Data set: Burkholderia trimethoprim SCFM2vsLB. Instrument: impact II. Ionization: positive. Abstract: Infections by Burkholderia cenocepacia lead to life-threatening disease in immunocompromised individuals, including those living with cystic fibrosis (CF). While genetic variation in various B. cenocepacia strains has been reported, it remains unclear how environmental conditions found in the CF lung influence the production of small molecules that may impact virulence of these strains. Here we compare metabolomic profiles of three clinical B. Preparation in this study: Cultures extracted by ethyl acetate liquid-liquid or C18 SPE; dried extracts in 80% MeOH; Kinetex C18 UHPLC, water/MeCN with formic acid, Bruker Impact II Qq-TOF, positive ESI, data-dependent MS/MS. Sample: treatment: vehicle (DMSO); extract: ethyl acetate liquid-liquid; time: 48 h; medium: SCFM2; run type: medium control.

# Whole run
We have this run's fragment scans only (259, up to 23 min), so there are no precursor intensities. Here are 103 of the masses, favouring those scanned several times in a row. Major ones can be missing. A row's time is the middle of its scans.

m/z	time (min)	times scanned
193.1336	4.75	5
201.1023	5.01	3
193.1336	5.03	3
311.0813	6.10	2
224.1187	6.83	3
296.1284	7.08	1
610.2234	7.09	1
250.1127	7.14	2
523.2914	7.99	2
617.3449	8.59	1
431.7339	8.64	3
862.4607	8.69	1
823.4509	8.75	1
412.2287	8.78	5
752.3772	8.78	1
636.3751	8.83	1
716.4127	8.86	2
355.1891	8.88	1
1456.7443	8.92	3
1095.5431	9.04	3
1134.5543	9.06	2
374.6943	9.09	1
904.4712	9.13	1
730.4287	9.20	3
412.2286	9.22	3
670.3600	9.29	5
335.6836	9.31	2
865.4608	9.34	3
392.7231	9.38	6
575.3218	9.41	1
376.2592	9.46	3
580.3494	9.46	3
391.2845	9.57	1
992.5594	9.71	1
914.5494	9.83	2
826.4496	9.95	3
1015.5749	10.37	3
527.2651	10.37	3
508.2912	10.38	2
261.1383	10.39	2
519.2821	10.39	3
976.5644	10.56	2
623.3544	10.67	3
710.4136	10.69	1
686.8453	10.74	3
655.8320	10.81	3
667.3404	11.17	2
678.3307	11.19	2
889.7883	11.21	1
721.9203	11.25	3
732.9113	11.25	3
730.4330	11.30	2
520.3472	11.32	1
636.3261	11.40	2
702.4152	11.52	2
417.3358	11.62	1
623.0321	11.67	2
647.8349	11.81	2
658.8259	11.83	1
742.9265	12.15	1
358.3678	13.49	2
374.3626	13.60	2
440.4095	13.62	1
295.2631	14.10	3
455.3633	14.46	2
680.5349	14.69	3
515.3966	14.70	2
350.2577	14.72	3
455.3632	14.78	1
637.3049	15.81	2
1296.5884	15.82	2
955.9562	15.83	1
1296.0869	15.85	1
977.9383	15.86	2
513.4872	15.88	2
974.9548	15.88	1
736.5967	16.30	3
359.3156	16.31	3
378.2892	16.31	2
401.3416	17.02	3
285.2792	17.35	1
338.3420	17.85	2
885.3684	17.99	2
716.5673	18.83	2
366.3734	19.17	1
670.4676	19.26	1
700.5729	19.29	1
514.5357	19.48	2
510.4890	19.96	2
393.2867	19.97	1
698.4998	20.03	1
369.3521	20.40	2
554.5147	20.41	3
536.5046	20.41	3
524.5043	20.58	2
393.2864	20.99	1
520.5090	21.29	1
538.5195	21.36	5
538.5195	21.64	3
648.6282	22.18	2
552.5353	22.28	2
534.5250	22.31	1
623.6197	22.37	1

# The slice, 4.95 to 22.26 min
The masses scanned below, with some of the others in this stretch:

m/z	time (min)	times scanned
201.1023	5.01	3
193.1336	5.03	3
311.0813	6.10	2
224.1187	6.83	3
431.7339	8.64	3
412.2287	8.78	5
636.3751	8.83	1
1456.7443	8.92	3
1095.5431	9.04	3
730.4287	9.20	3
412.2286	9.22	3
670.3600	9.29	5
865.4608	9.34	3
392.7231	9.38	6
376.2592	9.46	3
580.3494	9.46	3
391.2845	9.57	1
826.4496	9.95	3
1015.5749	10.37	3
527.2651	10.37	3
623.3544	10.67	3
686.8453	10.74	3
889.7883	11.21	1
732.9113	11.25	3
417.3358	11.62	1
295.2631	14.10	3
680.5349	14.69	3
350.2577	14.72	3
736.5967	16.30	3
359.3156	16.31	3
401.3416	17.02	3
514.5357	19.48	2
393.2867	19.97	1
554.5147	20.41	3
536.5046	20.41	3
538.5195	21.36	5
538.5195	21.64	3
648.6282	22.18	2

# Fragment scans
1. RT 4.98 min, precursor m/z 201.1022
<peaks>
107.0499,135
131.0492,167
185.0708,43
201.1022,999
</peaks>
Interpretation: Composition C12H13N2O+; not identified further.
Ranked candidates for C12H12N2O [M+H]+:
Harmalol, CC1=NCCc2c1[nH]c1cc(O)ccc21 13%
something else 87%
Peak formulas, by exact mass:
201.1022 = C12H13N2O+ precursor
185.0708 = C11H9N2O+ loss of CH4
131.0492 = C9H7O+ loss of C3H6N2
107.0499 = C7H7O+ loss of C5H6N2

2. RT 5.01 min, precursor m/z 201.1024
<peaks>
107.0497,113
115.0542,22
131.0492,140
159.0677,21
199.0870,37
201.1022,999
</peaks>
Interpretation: Likely formula C12H12N2O ([M+H]+, ion C12H13N2O+).
Ranked candidates for C12H12N2O [M+H]+:
Harmalol, CC1=NCCc2c1[nH]c1cc(O)ccc21 32%
6-hydroxyharman, CC1=NCCc2c1[nH]c1ccc(O)cc21 12%
5-(1-benzofuran-2-ylmethyl)-4,5-dihydro-1H-imidazole, C1=NCC(Cc2cc3ccccc3o2)N1 5%
CN1CCN=C1c1cc2ccccc2o1 (in silico) 4%
something else 47%
Peak formulas, by exact mass:
201.1022 = C12H13N2O+ precursor
131.0492 = C9H7O+ loss of C3H6N2
115.0542 = C9H7+ loss of C3H6N2O
107.0497 = C7H7O+ loss of C5H6N2

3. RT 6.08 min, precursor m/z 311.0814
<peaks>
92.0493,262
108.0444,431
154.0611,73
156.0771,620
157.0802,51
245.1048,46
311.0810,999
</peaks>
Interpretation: Tentative: Sulfadimethoxine (C12H14N4O4S, [M+H]+), COc1cc(NS(=O)(=O)c2ccc(N)cc2)nc(OC)n1, or a close isomer. Compound class: Benzenoids / Benzene and substituted derivatives.
Peak formulas, by exact mass:
311.0810 = C12H15N4O4S+ precursor
245.1048 = C12H13N4O2+ loss of H2O2S
156.0771 = C6H10N3O2+
154.0611 = C6H8N3O2+
108.0444 = C6H6NO+
92.0493 = C6H6N+

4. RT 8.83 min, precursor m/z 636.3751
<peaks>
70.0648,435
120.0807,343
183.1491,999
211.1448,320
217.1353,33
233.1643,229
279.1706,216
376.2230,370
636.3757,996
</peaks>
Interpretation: Tentative composition C35H50N5O6+.
Ranked candidates for C35H49N5O6 [M+H]+:
CCC(C)C(NC(=O)C(N)Cc1ccccc1)C(=O)N1CCCC1C(=O)NC(CC(C)C)C(=O)NC(Cc1ccccc1)C(=O)O (in silico) 8%
CCC(C)C(NC(=O)C1CCCN1C(=O)C(O)C(Cc1ccccc1)NC(=O)CCc1ccccc1)C(=O)NC(C(N)=O)C(C)C 3%
something else 89%
Peak formulas, by exact mass:
636.3757 = C35H50N5O6+ precursor
279.1706 = C15H23N2O3+
233.1643 = C14H21N2O+
211.1448 = C11H19N2O2+
183.1491 = C10H19N2O+
120.0807 = C8H10N+
70.0648 = C4H8N+

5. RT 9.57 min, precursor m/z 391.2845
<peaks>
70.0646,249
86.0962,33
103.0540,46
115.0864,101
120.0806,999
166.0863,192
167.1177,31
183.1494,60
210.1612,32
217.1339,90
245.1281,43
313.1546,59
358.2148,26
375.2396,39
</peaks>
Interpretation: Small ions: 115.0864 C5H11N2O+, 70.0646 C4H8N+. Often a marker: 70.0646 (proline immonium); isomers are possible. No confident formula. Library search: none.

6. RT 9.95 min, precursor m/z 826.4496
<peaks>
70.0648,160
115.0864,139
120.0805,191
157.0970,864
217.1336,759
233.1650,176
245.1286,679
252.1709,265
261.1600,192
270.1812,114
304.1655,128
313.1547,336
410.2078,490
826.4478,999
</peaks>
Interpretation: Small ions: 115.0864 C5H11N2O+, 70.0648 C4H8N+. Often a marker: 70.0648 (proline immonium); isomers are possible. No confident formula. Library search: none.

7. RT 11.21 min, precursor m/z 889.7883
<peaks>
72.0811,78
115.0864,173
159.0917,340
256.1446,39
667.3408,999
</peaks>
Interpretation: Small ions: 115.0864 C5H11N2O+, 72.0811 C4H10N+. No confident formula. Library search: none.

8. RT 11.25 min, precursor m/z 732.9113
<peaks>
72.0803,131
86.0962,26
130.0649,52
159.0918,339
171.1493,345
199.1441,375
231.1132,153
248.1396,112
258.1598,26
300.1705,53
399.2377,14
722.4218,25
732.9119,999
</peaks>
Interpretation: Small ions: 86.0962 C5H12N+, 72.0803 C4H10N+. No confident formula. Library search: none.

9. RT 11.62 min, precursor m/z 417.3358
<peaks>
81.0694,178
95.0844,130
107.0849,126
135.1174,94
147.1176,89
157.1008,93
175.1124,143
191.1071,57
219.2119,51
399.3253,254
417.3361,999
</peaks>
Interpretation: Likely formula C27H44O3 ([M+H]+, ion C27H45O3+). Likely class: Steroids and steroid derivatives.
Ranked candidates for C27H44O3 [M+H]+:
3beta,26-dihydroxycholest-5-en-7-one, CC(CO)CCCC(C)C1CCC2C3C(=O)C=C4CC(O)CCC4(C)C3CCC12C 13%
7-keto-25-hydroxycholesterol, CC(CCCC(C)(C)O)C1CCC2C3C(=O)C=C4CC(O)CCC4(C)C3CCC12C 4%
CC(CCC(C)(C)O)C1CCC2C3C(=O)C=C4CC(C)(O)CCC4(C)C3CCC12C 3%
something else 80%
Peak formulas, by exact mass:
417.3361 = C27H45O3+ precursor
399.3253 = C27H43O2+ loss of H2O
219.2119 = C16H27+
191.1071 = C12H15O2+
175.1124 = C12H15O+
157.1008 = C12H13+
147.1176 = C11H15+
135.1174 = C10H15+
107.0849 = C8H11+
95.0844 = C7H11+
81.0694 = C6H9+

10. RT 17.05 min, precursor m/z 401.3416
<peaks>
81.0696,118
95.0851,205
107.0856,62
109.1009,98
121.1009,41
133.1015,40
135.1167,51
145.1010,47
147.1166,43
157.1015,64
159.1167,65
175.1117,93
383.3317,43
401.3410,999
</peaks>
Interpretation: [M+H]+ of C27H44O2; best candidate, uncertain: 7-Oxocholesterol, CC(C)CCCC(C)C1CCC2C3C(=O)C=C4CC(O)CCC4(C)C3CCC12C. Likely class: Steroids and steroid derivatives.
Ranked candidates for C27H44O2 [M+H]+:
7-Oxocholesterol, CC(C)CCCC(C)C1CCC2C3C(=O)C=C4CC(O)CCC4(C)C3CCC12C 60%
something else 40%
Peak formulas, by exact mass:
401.3410 = C27H45O2+ precursor
383.3317 = C27H43O+ loss of H2O
175.1117 = C12H15O+
159.1167 = C12H15+
157.1015 = C12H13+
147.1166 = C11H15+
145.1010 = C11H13+
135.1167 = C10H15+
133.1015 = C10H13+
121.1009 = C9H13+
109.1009 = C8H13+
107.0856 = C8H11+
95.0851 = C7H11+
81.0696 = C6H9+

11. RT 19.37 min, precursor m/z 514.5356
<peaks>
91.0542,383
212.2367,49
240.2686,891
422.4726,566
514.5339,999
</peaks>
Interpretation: [M]+ of C36H68N; a weak lead is benzyl-methyl-di(tetradecyl)azanium, CCCCCCCCCCCCCC[N+](C)(CCCCCCCCCCCCCC)Cc1ccccc1 or something close to it. Likely class: Benzene and substituted derivatives.
Peak formulas, by exact mass:
514.5339 = C36H68N+ precursor
422.4726 = C29H60N+ loss of C7H8
240.2686 = C16H34N+
212.2367 = C14H30N+
91.0542 = C7H7+

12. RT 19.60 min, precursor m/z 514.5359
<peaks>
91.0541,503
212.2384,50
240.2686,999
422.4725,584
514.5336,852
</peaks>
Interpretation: [M]+ of C36H68N; a weak lead is benzyl-methyl-di(tetradecyl)azanium, CCCCCCCCCCCCCC[N+](C)(CCCCCCCCCCCCCC)Cc1ccccc1 or something close to it. Likely class: Benzene and substituted derivatives.
Peak formulas, by exact mass:
514.5336 = C36H68N+ precursor
422.4725 = C29H60N+ loss of C7H8
240.2686 = C16H34N+
212.2384 = C14H30N+
91.0541 = C7H7+

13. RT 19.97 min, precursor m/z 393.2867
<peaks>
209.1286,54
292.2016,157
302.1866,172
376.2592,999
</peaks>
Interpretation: [M+NH4]+ of C21H33N3O3; best candidate, uncertain: CC(C)(C)C(=O)Nc1cc(NC(=O)C(C)(C)C)cc(NC(=O)C(C)(C)C)c1. Likely class: Benzene and substituted derivatives.
Ranked candidates for C21H33N3O3 [M+NH4]+:
CC(C)(C)C(=O)Nc1cc(NC(=O)C(C)(C)C)cc(NC(=O)C(C)(C)C)c1 65%
N-[3,5-bis(2-methylbutanoylamino)phenyl]-2-methylbutanamide, CCC(C)C(=O)Nc1cc(NC(=O)C(C)CC)cc(NC(=O)C(C)CC)c1 5%
something else 30%
Peak formulas, by exact mass:
376.2592 = C21H34N3O3+ loss of NH3
292.2016 = C16H26N3O2+
209.1286 = C11H17N2O2+

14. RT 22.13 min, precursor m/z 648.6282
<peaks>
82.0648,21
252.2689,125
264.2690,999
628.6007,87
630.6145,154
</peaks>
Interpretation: Probably Cer 42:2;O2, C42H81NO3, as [M+H]+.
Peak formulas, by exact mass:
630.6145 = C42H80NO2+ loss of H2O
264.2690 = C18H34N+
252.2689 = C17H34N+

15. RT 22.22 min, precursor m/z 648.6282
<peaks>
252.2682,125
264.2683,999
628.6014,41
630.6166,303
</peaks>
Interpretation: Probably Cer 42:2;O2, C42H81NO3, as [M+H]+.
Peak formulas, by exact mass:
630.6166 = C42H80NO2+ loss of H2O
264.2683 = C18H34N+
252.2682 = C17H34N+

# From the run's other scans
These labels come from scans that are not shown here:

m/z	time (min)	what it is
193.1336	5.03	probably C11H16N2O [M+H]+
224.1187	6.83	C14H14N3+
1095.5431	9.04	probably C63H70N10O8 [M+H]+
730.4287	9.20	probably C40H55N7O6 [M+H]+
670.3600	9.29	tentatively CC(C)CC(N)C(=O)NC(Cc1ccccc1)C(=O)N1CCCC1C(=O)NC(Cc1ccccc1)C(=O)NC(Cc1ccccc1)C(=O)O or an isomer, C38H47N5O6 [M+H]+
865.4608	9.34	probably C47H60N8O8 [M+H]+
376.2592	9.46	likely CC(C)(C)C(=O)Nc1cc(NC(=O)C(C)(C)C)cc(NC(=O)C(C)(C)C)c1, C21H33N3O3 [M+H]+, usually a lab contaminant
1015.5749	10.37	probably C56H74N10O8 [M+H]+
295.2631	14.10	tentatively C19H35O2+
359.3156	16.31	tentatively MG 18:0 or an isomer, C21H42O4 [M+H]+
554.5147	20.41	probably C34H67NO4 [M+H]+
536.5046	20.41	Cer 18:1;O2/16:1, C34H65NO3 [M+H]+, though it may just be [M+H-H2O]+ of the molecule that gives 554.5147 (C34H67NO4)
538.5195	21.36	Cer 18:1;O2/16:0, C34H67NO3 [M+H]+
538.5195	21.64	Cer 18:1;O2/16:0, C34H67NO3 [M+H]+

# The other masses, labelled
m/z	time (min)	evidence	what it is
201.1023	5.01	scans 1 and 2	probably C12H12N2O [M+H]+
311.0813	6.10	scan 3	tentatively Sulfadimethoxine or an isomer, C12H14N4O4S [M+H]+, often an added standard
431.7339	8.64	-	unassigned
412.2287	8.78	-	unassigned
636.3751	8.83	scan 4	tentatively C35H50N5O6+
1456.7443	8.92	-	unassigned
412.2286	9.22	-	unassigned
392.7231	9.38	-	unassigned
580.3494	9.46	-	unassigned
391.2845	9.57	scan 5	unassigned
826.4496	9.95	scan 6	unassigned
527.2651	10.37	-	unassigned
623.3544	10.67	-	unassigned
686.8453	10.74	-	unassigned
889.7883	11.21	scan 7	unassigned
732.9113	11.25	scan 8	unassigned
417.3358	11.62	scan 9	probably C27H44O3 [M+H]+
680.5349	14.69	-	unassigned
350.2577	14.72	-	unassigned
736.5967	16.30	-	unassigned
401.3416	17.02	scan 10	tentatively 7-Oxocholesterol, C27H44O2 [M+H]+
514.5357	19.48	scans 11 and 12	tentatively benzyl-methyl-di(tetradecyl)azanium or an isomer, C36H68N [M]+, usually a lab contaminant
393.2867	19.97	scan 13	tentatively CC(C)(C)C(=O)Nc1cc(NC(=O)C(C)(C)C)cc(NC(=O)C(C)(C)C)c1, C21H33N3O3 [M+NH4]+, usually a lab contaminant
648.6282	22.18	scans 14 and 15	likely Cer 42:2;O2, C42H81NO3 [M+H]+